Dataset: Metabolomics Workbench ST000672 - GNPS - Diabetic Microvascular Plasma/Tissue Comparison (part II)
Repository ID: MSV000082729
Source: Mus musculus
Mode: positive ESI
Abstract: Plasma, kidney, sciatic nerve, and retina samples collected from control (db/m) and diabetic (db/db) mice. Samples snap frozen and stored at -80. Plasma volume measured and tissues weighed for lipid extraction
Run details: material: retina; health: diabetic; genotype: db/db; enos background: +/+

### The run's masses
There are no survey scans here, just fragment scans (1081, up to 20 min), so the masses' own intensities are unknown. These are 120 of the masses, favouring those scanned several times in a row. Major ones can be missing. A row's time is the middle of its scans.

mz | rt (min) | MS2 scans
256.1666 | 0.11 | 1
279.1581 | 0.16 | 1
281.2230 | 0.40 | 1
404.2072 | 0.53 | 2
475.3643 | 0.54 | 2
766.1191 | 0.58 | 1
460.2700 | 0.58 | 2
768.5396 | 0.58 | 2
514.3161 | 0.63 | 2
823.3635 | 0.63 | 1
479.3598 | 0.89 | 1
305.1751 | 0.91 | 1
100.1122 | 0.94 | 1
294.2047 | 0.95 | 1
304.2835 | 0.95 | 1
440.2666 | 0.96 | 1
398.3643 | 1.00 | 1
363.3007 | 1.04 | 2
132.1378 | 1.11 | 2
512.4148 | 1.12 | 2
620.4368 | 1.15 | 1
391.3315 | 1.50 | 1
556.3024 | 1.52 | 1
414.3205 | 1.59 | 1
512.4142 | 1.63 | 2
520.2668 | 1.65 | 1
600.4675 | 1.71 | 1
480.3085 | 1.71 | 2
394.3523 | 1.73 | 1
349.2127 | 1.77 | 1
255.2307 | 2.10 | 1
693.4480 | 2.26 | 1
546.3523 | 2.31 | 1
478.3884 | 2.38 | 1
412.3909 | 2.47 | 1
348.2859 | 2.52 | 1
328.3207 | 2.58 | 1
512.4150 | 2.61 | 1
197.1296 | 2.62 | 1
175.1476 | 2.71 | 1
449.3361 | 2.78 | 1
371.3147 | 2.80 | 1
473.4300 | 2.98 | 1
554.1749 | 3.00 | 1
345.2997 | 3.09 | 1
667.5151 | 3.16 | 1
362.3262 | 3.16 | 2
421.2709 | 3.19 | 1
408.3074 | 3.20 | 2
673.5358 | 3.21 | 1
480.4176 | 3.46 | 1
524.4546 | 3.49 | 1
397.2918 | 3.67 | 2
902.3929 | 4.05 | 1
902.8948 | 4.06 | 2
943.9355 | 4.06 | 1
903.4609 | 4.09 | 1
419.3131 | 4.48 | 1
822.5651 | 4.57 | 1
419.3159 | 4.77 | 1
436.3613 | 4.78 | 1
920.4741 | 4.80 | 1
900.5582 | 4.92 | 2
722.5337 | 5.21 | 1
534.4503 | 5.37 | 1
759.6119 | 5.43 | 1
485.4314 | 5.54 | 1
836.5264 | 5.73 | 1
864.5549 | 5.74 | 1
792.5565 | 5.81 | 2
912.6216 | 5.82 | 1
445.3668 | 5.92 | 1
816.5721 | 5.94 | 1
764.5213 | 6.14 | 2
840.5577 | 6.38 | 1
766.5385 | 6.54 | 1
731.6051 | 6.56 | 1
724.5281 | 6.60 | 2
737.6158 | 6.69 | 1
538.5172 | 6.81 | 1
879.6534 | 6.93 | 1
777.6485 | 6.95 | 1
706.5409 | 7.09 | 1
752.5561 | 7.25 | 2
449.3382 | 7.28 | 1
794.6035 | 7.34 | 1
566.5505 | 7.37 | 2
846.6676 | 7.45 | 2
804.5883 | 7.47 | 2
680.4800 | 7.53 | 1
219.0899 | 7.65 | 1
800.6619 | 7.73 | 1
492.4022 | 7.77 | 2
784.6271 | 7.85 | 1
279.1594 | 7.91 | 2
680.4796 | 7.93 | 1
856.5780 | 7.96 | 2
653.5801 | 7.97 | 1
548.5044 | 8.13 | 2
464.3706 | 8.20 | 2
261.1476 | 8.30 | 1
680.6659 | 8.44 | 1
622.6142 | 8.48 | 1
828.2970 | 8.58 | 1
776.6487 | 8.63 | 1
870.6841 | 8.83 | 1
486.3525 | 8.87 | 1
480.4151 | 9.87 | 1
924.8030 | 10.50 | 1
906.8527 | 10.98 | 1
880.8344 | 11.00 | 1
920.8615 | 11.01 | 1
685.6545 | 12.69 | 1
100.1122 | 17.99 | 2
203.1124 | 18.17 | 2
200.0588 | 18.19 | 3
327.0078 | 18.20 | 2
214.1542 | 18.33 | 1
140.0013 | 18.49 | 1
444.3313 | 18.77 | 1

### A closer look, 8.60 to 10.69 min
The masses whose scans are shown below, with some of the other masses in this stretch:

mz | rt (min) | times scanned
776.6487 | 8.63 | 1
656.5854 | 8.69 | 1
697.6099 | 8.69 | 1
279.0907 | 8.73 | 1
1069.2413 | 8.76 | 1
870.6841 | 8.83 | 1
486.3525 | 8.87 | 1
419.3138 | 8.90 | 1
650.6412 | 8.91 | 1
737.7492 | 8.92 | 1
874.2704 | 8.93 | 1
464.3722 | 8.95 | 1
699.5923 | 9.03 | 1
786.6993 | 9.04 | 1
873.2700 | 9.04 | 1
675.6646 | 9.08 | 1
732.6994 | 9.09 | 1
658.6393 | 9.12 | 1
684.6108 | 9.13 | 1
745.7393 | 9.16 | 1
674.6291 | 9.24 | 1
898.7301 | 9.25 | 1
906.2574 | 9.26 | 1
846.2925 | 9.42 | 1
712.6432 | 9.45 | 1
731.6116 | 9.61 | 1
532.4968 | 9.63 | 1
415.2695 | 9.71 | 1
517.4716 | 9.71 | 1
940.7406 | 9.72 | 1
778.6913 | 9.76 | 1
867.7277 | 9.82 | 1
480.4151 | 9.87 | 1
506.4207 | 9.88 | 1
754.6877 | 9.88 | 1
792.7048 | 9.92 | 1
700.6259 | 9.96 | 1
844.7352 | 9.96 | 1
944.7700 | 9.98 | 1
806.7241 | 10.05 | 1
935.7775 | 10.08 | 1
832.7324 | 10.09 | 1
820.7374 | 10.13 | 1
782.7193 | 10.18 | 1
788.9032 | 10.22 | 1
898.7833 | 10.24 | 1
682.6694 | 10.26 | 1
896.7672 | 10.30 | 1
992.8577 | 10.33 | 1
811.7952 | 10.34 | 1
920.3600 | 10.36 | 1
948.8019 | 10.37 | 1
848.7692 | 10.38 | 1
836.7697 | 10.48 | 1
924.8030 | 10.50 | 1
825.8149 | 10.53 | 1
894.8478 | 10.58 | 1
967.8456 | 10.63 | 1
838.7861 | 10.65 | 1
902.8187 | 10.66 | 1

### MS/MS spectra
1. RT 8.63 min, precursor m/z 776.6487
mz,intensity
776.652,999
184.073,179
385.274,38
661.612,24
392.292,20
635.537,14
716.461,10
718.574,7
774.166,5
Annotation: ether phosphatidylcholine; PC O-36:0; C44H90NO7P; [M+H]+.
Peak assignments:
776.652 precursor
661.612 C43H81O4+
635.537 C36H76O6P+
392.292 C20H43NO4P+
385.274 C25H37O3+
184.073 C5H15NO4P+

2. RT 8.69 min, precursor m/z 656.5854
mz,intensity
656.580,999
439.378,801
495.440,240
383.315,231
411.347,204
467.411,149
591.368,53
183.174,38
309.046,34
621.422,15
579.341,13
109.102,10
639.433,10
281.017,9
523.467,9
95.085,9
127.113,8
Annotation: triacylglycerol; TG 36:0; C39H74O6; [M+NH4]+.
Peak assignments:
656.580 precursor
495.440 C31H59O4+
467.411 C29H55O4+
439.378 C27H51O4+
411.347 C25H47O4+
383.315 C23H43O4+
183.174 C12H23O+

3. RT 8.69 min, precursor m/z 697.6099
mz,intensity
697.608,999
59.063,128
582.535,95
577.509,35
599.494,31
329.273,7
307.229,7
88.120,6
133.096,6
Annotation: The ion is C41H81N2O6+. Another ion of the same compound would help confirm this.

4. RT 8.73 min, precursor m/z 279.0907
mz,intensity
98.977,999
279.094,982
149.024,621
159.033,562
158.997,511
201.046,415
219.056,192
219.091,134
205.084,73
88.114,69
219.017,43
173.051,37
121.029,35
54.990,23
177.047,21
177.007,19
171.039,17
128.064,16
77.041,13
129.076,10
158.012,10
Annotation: Likely metal adduct ion. Confidence 0.56.

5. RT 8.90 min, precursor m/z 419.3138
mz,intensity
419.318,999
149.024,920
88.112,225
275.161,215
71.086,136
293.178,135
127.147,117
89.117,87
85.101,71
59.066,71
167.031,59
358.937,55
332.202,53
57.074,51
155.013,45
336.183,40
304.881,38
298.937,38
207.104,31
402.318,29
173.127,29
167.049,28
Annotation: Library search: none. No confident formula. Low-mass fragments fit 88.112 C5H14N+, 85.101 C6H13+, 71.086 C5H11+.

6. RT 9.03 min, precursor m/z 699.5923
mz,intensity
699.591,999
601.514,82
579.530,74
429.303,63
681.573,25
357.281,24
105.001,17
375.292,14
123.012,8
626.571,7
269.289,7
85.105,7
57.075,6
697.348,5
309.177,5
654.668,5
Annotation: Likely inorganic or metal-containing ion. Confidence 0.80.

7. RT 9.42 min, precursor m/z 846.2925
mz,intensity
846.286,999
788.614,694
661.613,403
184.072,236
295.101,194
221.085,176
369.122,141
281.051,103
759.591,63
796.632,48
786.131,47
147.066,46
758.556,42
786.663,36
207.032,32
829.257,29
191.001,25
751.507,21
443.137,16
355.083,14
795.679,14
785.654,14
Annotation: Likely siloxane background ion. This scan alone may not settle the call. Confidence 0.93.

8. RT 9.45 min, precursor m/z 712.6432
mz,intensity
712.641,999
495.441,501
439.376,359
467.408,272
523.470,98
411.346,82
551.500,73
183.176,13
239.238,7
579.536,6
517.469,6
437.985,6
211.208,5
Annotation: [M+NH4]+ of TG 40:0, C43H82O6 (rule-based lipid annotation).
Peak assignments:
712.641 precursor
551.500 C35H67O4+
523.470 C33H63O4+
495.441 C31H59O4+
467.408 C29H55O4+
439.376 C27H51O4+
411.346 C25H47O4+

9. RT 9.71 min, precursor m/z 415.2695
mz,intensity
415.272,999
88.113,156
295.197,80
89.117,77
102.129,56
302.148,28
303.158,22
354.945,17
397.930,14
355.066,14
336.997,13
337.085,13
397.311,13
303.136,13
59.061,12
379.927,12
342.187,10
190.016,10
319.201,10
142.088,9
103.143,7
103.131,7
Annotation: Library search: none. No confident formula. Low-mass fragments fit 88.113 C5H14N+, 59.061 C2H7N2+.

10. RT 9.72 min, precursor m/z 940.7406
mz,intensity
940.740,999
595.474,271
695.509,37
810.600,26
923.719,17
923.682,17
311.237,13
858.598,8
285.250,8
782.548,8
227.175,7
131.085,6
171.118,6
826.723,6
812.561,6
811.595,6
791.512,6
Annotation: Lipid: TG 58:12 (C61H94O6, [M+NH4]+).
Peak assignments:
940.740 precursor
810.600 C53H80NO5+
695.509 C43H69NO6+•
595.474 C39H63O4+
311.237 C22H31O+

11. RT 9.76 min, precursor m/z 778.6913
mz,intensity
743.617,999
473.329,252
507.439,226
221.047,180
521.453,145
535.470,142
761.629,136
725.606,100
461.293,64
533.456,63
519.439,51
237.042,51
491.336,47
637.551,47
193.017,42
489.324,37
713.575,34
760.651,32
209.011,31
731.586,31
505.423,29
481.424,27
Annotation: triacylglycerol; TG 45:2; C48H88O6; [M+NH4]+. Sum composition; the individual chains are not resolved.
Peak assignments:
535.470 C34H63O4+
533.456 C34H61O4+
521.453 C33H61O4+
519.439 C33H59O4+
507.439 C32H59O4+

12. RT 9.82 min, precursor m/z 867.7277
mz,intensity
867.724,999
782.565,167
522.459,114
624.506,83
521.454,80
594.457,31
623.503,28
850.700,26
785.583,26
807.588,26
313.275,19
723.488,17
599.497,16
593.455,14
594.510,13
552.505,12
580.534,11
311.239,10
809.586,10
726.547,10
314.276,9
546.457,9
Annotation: Tentative composition C55H96NO6+. What was isolated is the M+1 isotope of that ion.

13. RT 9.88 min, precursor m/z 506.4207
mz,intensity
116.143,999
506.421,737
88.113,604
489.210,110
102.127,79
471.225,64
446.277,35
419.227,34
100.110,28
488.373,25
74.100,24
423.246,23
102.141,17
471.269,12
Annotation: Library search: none. Formula candidates: C31H56NO4+, score 0.65. Under C31H56NO4+: fragments: 116.143 C7H18N+, 102.127 C6H16N+, 88.113 C5H14N+.

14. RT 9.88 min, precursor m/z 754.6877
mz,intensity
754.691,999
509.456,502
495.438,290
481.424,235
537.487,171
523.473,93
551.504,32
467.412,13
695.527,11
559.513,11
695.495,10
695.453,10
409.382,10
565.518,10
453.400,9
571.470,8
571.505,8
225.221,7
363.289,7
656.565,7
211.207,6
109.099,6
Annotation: [M+NH4]+ of TG 43:0, C46H88O6 (rule-based lipid annotation). Sum composition; the individual chains are not resolved.
Peak assignments:
754.691 precursor
551.504 C35H67O4+
537.487 C34H65O4+
523.473 C33H63O4+
509.456 C32H61O4+
495.438 C31H59O4+
481.424 C30H57O4+

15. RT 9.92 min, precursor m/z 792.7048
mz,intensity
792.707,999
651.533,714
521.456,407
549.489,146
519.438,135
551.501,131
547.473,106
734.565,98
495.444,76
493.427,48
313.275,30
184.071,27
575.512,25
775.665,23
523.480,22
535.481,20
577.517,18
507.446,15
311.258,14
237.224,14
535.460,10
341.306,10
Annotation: [M+NH4]+ of TG 46:2, C49H90O6 (rule-based lipid annotation).
Peak assignments:
792.707 precursor
551.501 C35H67O4+
549.489 C35H65O4+
547.473 C35H63O4+
521.456 C33H61O4+
519.438 C33H59O4+
493.427 C31H57O4+
313.275 C19H37O3+

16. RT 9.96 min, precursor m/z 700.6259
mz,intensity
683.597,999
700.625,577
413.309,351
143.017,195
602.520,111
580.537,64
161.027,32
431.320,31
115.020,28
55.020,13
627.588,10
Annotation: Tentatively octadecyl 3-(3-octadecoxy-3-oxopropyl)sulfanylpropanoate, CCCCCCCCCCCCCCCCCCOC(=O)CCSCCC(=O)OCCCCCCCCCCCCCCCCCC or a related isomer (C42H82O4S, [M+NH4]+). Confidence 0.52.
Peak assignments:
700.625 precursor
683.597 C42H83O4S+
602.520 C35H72NO4S+
143.017 C6H7O2S+

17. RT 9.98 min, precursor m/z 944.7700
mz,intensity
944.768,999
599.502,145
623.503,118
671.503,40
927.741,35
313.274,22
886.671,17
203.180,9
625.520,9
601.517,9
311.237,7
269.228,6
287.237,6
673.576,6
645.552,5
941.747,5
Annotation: Lipid: TG 58:10 (C61H98O6, [M+NH4]+).
Peak assignments:
944.768 precursor
927.741 C61H99O6+
671.503 C45H67O4+
625.520 C41H69O4+
623.503 C41H67O4+
601.517 C39H69O4+
599.502 C39H67O4+
313.274 C19H37O3+
311.237 C22H31O+
203.180 C15H23+

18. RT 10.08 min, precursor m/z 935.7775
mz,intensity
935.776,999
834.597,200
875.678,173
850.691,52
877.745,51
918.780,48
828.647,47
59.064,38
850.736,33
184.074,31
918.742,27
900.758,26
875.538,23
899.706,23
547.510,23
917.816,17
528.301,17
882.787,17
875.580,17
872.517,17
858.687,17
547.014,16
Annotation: Tentative composition C59H103N2O6+. Another ion of the same compound would help confirm this.

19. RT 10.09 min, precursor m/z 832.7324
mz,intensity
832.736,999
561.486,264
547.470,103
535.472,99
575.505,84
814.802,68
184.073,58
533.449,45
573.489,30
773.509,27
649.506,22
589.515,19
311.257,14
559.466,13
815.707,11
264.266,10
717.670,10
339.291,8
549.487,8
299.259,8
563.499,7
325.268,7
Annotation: Likely formula C52H94O6 ([M+NH4]+, ion C52H98NO6+). Confidence 0.93.
Peak assignments:
832.736 precursor
575.505 C37H67O4+
573.489 C37H65O4+
561.486 C36H65O4+
547.470 C35H63O4+
535.472 C34H63O4+
311.257 C19H35O3+

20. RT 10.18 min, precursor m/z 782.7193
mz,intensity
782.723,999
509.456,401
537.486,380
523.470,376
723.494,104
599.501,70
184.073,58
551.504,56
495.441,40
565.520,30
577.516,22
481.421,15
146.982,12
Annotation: Level 3: TG 45:0 | C48H92O6 | [M+NH4]+. Sum composition; the individual chains are not resolved.
Peak assignments:
782.723 precursor
565.520 C36H69O4+
551.504 C35H67O4+
537.486 C34H65O4+
523.470 C33H63O4+
509.456 C32H61O4+
495.441 C31H59O4+

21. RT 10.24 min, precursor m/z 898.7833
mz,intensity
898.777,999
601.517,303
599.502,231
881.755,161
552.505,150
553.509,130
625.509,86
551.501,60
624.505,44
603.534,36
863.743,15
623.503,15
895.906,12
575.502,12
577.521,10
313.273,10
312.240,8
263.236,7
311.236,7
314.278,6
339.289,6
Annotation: Level 4: C57H104NO6+.
Peak assignments:
898.777 precursor
881.755 C57H101O6+
625.509 C40H67NO4+•
603.534 C39H71O4+
601.517 C39H69O4+
599.502 C39H67O4+
551.501 C35H67O4+

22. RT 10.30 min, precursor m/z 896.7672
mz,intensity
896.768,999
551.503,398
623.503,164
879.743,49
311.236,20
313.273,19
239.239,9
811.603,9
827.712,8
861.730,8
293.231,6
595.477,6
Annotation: Lipid: TG 54:6 (C57H98O6, [M+NH4]+).
Peak assignments:
896.768 precursor
879.743 C57H99O6+
623.503 C41H67O4+
551.503 C35H67O4+
313.273 C19H37O3+
311.236 C22H31O+

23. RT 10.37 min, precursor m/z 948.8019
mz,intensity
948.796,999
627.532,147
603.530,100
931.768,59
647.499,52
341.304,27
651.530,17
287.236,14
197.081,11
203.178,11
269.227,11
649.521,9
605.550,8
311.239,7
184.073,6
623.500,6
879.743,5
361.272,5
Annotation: [M+NH4]+ of TG 58:8, C61H102O6 (rule-based lipid annotation).
Peak assignments:
948.796 precursor
649.521 C43H69O4+
627.532 C41H71O4+
605.550 C39H73O4+
341.304 C21H41O3+
287.236 C20H31O+
269.227 C20H29+
203.178 C15H23+
197.081 C10H13O4+

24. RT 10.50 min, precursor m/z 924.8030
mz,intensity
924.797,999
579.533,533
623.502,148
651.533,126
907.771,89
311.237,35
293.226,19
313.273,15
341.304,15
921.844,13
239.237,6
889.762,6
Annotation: triacylglycerol; TG 56:6; C59H102O6; [M+NH4]+.
Peak assignments:
924.797 precursor
907.771 C59H103O6+
651.533 C43H71O4+
623.502 C41H67O4+
579.533 C37H71O4+
311.237 C22H31O+

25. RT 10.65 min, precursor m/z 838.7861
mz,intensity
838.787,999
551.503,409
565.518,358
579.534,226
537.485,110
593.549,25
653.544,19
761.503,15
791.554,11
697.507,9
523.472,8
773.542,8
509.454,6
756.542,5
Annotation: triacylglycerol; TG 49:0; C52H100O6; [M+NH4]+.
Peak assignments:
838.787 precursor
593.549 C38H73O4+
579.534 C37H71O4+
565.518 C36H69O4+
551.503 C35H67O4+
537.485 C34H65O4+

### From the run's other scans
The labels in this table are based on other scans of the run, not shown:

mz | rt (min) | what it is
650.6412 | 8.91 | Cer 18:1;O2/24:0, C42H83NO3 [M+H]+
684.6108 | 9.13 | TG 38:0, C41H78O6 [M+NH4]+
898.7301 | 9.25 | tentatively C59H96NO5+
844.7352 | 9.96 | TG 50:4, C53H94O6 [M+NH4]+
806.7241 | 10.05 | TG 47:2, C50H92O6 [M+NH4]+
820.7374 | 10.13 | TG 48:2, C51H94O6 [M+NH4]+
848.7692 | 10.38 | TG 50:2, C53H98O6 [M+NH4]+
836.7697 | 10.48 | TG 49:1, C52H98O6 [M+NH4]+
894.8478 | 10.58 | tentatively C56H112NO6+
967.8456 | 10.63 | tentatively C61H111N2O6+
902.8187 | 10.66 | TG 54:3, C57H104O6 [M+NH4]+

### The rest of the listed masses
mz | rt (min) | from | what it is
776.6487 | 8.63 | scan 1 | PC O-36:0, C44H90NO7P [M+H]+
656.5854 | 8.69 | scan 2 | TG 36:0, C39H74O6 [M+NH4]+
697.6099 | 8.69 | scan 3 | probably C41H81N2O6+
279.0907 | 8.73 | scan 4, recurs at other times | probably a metal adduct ion (perhaps background, or a peak's tail)
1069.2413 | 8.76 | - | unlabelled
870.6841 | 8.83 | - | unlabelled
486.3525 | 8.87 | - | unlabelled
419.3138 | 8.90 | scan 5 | unlabelled
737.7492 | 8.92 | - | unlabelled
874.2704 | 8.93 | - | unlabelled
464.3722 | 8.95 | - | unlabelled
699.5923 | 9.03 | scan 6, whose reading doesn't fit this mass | unlabelled
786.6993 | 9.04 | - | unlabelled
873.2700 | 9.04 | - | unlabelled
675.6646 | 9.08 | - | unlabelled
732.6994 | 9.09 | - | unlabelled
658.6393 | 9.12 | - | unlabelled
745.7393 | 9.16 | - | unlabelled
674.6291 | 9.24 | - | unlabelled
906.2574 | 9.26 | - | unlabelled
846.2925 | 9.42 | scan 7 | probably a siloxane background ion
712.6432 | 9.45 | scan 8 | TG 40:0, C43H82O6 [M+NH4]+
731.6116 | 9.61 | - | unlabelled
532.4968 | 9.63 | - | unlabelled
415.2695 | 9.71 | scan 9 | unlabelled
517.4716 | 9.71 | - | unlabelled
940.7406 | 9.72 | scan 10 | TG 58:12, C61H94O6 [M+NH4]+
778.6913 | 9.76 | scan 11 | TG 45:2, C48H88O6 [M+NH4]+
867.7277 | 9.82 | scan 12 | perhaps an isotope peak of C55H96NO6+
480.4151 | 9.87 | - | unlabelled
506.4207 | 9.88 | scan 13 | unlabelled
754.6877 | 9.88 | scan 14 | TG 43:0, C46H88O6 [M+NH4]+
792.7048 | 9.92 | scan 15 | TG 46:2, C49H90O6 [M+NH4]+
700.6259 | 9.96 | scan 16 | tentatively octadecyl 3-(3-octadecoxy-3-oxopropyl)sulfanylpropanoate or an isomer, C42H82O4S [M+NH4]+, usually a lab contaminant
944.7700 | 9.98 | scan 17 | TG 58:10, C61H98O6 [M+NH4]+
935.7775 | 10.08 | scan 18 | tentatively C59H103N2O6+
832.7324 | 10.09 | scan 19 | probably C52H94O6 [M+NH4]+
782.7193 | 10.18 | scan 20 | TG 45:0, C48H92O6 [M+NH4]+
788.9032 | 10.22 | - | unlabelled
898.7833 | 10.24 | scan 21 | C57H104NO6+
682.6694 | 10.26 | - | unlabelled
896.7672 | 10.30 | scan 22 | TG 54:6, C57H98O6 [M+NH4]+
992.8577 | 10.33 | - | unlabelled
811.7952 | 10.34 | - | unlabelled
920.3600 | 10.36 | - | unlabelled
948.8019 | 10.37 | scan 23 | TG 58:8, C61H102O6 [M+NH4]+
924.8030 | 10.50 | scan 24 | TG 56:6, C59H102O6 [M+NH4]+
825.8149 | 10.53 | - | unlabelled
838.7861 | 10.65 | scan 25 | TG 49:0, C52H100O6 [M+NH4]+